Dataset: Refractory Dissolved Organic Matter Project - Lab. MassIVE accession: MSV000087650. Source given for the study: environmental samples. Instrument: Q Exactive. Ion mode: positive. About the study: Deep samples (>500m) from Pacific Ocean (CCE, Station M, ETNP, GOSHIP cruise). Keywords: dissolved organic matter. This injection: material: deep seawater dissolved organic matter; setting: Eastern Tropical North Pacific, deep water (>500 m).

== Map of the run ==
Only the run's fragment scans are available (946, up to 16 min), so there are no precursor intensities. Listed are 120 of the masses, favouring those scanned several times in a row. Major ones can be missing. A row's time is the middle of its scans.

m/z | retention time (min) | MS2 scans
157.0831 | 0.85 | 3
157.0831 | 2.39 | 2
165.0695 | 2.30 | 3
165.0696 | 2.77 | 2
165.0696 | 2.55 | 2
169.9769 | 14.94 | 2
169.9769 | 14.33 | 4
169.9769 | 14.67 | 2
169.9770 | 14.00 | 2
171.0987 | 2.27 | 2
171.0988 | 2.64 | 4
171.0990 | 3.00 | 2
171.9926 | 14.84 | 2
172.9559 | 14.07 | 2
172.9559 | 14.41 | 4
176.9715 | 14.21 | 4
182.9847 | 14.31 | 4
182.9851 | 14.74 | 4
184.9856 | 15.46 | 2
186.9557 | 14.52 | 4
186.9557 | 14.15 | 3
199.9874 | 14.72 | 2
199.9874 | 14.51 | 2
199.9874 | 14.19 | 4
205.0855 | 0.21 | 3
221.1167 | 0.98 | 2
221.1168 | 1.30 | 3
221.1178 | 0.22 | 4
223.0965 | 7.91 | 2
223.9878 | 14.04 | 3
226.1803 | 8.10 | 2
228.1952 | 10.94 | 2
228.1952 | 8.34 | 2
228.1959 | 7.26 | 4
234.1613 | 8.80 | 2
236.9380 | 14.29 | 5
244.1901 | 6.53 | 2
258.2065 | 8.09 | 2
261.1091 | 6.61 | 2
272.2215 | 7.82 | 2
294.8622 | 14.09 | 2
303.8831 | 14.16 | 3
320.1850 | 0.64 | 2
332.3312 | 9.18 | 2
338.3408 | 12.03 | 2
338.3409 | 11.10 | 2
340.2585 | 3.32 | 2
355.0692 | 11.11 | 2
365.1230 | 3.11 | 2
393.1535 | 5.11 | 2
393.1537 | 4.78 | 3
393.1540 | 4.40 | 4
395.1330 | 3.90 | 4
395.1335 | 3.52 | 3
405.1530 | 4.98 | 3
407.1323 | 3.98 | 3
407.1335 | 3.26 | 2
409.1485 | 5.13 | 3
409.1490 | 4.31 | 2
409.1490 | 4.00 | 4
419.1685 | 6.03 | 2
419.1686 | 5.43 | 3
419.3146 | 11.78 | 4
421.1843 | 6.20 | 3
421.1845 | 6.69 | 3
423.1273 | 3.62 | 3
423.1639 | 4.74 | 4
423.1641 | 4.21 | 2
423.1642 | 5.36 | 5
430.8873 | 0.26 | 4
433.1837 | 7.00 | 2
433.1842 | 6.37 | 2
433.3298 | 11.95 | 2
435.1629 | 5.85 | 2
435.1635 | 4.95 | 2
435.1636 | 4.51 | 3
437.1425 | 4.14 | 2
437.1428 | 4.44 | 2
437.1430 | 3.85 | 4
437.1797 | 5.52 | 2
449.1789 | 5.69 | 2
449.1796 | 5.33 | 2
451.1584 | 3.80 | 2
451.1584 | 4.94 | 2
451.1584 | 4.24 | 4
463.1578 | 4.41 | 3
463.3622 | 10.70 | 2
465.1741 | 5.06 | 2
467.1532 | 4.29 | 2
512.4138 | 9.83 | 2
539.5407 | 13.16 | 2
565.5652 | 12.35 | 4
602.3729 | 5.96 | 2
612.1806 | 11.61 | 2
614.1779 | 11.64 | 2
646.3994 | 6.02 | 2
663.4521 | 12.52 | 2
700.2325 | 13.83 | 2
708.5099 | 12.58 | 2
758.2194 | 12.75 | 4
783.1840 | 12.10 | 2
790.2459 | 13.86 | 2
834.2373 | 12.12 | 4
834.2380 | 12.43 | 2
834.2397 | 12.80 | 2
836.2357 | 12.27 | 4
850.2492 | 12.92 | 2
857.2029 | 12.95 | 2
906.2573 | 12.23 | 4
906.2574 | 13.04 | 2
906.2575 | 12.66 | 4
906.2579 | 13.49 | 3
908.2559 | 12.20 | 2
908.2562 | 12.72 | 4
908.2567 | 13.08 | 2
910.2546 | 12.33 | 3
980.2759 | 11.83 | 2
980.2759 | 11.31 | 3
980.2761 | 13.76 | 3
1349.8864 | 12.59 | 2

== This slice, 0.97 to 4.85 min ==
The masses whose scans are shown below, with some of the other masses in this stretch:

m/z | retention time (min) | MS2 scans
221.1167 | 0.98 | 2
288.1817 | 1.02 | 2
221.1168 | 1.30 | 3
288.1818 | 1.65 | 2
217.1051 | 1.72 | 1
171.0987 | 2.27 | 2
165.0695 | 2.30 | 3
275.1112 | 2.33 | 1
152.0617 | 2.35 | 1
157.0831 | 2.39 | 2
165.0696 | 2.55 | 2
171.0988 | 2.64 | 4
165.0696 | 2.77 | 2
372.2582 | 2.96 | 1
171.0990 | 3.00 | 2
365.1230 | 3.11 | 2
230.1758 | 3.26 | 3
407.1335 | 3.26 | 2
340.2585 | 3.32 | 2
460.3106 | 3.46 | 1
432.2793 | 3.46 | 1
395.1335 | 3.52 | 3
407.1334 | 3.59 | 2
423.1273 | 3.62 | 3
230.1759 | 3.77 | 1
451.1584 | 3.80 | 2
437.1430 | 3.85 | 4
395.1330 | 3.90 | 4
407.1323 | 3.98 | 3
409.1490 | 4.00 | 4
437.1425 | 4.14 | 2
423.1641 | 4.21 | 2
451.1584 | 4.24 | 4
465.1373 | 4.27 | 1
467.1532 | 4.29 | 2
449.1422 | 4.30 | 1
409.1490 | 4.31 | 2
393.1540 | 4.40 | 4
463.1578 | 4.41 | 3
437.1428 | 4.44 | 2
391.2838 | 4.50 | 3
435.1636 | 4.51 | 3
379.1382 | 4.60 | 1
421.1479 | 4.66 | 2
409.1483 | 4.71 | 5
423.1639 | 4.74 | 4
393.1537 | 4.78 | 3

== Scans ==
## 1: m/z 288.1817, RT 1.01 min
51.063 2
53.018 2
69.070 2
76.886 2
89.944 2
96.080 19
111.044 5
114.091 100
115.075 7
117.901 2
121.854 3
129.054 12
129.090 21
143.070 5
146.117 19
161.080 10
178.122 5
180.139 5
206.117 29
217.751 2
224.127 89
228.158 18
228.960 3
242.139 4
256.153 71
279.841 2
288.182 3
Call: Fragments with one fitting formula: 146.117 C7H16NO2+, 143.070 C7H11O3+, 129.090 C7H13O2+, 114.091 C6H12NO+, 96.080 C6H10N+.

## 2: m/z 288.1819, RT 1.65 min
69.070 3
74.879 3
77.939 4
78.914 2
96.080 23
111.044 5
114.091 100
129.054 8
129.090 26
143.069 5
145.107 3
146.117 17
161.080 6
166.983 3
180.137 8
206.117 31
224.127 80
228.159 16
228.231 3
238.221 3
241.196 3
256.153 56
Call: Fragments with one fitting formula: 114.091 C6H12NO+, 111.044 C6H7O2+, 96.080 C6H10N+.

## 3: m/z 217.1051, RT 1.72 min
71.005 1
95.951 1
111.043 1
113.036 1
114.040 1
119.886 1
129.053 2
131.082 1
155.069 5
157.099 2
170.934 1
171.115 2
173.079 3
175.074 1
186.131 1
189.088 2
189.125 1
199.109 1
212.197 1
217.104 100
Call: Tentative composition C9H14N4NaO+. The call may need more than this one scan.

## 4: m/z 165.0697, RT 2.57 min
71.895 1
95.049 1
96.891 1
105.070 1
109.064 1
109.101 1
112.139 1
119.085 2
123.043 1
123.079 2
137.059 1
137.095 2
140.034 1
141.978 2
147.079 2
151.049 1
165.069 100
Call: No confident match or formula.

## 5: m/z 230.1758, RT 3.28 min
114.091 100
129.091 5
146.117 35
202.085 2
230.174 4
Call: Fragments with one fitting formula: 146.117 C7H16NO2+, 129.091 C7H13O2+, 114.091 C6H12NO+.

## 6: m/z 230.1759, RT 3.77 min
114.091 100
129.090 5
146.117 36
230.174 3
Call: Fragments with one fitting formula: 146.117 C7H16NO2+, 129.090 C7H13O2+, 114.091 C6H12NO+.

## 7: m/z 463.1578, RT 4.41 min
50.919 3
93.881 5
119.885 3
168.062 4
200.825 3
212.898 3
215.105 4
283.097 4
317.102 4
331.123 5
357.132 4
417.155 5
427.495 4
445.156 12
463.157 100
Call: Tentative composition C23H27O10+. This scan alone may not settle the call.

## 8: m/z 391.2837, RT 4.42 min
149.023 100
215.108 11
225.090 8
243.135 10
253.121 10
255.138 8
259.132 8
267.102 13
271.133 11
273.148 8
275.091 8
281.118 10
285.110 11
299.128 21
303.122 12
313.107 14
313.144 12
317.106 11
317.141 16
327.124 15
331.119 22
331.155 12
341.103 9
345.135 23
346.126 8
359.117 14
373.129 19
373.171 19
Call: Tentative composition C24H39O4+.

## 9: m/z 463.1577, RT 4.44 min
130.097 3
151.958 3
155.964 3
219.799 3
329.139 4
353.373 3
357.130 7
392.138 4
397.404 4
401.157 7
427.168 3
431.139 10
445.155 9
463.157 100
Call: Tentative composition C23H27O10+. This scan alone may not settle the call.

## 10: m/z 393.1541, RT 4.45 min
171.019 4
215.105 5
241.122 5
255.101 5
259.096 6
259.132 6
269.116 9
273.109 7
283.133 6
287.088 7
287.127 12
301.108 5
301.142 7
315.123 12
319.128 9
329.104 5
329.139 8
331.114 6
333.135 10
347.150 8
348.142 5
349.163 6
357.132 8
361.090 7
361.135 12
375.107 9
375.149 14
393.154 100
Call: The ion is C20H25O8+. This scan alone may not settle the call.

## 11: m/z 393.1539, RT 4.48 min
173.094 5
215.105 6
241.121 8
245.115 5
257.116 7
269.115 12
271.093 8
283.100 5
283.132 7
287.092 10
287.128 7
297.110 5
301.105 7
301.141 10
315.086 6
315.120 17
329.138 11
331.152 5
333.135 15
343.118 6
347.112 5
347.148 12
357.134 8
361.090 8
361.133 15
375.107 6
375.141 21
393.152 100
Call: Tentative composition C20H25O8+.

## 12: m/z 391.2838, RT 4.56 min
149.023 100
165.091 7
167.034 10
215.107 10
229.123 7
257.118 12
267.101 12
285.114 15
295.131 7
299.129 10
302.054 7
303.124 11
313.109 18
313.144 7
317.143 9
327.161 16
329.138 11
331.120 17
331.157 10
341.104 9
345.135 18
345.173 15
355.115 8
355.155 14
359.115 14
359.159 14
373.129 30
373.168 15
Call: Tentative composition C24H39O4+.

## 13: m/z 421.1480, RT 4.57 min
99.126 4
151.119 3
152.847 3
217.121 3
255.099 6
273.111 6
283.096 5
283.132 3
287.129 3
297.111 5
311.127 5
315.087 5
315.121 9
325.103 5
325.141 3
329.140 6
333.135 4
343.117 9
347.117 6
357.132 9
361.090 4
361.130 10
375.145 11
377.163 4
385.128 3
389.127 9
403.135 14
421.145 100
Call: The ion is C21H25O9+.

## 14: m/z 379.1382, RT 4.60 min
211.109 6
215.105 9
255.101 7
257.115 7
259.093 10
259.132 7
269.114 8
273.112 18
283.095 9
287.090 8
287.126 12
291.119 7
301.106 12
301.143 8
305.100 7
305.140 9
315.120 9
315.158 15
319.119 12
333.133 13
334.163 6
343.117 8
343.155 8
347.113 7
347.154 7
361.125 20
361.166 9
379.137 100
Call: Ion C19H23O8+, likely [M+H]+ of C19H22O8; structure open.

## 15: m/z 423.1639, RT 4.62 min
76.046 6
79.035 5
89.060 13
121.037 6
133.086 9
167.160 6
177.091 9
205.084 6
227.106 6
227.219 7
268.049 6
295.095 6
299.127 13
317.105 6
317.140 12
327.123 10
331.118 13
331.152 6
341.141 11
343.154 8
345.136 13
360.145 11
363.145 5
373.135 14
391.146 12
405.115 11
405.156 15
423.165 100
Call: Tentative composition C21H27O9+.

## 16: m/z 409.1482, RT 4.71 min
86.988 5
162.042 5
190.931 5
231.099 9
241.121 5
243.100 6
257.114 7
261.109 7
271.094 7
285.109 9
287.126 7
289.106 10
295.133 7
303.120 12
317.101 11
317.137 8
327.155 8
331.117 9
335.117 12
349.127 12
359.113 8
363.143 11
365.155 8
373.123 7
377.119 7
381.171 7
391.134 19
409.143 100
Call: Neutral losses: CH2O2 to 363.143, C2H4O2 to 349.127.

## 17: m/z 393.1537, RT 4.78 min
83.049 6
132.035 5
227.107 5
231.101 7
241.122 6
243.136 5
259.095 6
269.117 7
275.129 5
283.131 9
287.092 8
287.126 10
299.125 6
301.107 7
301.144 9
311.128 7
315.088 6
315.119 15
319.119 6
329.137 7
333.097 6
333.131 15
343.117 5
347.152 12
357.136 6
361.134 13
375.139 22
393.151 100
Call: Tentative composition C20H25O8+.

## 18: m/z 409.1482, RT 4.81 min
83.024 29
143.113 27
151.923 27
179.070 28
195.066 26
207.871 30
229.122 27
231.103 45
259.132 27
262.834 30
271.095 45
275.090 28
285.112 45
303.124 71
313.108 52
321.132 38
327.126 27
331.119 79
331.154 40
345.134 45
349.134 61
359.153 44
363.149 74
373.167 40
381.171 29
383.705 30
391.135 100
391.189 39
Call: Candidate ion formulas, none certain: C20H24F2N2O3P+ 0.82. The first would be C20H23F2N2O3P as [M+H]+. Under C20H24F2N2O3P+: assigned product ions: 345.134 C18H22N2O3P+, 331.119 C17H20N2O3P+.

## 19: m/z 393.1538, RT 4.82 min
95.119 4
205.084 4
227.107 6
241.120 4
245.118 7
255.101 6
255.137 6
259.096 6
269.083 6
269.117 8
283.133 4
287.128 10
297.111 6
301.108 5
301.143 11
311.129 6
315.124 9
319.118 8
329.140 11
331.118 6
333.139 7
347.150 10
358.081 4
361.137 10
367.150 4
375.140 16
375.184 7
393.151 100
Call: Tentative composition C20H25O8+.

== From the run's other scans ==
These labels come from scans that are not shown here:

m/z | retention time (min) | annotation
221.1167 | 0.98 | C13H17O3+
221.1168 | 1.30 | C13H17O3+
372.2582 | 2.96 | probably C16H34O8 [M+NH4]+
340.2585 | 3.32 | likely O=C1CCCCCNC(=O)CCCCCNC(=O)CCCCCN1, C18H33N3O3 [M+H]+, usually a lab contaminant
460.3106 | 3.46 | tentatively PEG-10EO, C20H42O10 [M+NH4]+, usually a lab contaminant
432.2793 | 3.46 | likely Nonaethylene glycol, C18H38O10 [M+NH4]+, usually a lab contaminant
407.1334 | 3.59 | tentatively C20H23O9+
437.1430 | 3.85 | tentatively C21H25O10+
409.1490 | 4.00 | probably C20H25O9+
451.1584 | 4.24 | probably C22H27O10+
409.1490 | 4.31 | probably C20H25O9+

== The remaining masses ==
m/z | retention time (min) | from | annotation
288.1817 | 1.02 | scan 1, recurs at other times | unknown (perhaps background, or a peak's tail)
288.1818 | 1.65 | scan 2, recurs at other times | unknown (perhaps background, or a peak's tail)
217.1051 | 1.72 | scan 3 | tentatively C9H14N4NaO+
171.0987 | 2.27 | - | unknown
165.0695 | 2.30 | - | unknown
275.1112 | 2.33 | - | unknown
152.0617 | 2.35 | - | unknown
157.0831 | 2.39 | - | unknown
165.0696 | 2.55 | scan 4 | unknown
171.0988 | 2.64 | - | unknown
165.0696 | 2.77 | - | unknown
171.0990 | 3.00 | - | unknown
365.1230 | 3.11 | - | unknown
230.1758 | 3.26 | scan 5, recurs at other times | unknown (perhaps background, or a peak's tail)
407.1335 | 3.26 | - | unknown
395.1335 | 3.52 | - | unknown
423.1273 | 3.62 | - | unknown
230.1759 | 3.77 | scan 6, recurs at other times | unknown (perhaps background, or a peak's tail)
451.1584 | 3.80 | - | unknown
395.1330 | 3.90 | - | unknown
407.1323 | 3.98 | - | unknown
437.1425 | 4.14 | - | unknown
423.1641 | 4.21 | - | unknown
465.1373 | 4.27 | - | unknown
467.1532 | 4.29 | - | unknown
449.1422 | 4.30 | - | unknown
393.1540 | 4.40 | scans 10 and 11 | probably C20H25O8+
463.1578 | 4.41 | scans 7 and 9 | tentatively C23H27O10+
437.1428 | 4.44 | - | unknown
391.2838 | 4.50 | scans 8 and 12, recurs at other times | tentatively C24H39O4+ (perhaps background, or a peak's tail)
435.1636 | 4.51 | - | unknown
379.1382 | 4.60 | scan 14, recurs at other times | probably C19H22O8 [M+H]+ (perhaps background, or a peak's tail)
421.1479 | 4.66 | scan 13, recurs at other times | probably C21H25O9+ (perhaps background, or a peak's tail)
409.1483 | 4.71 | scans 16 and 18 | unknown
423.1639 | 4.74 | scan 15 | tentatively C21H27O9+
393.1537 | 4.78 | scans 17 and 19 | tentatively C20H25O8+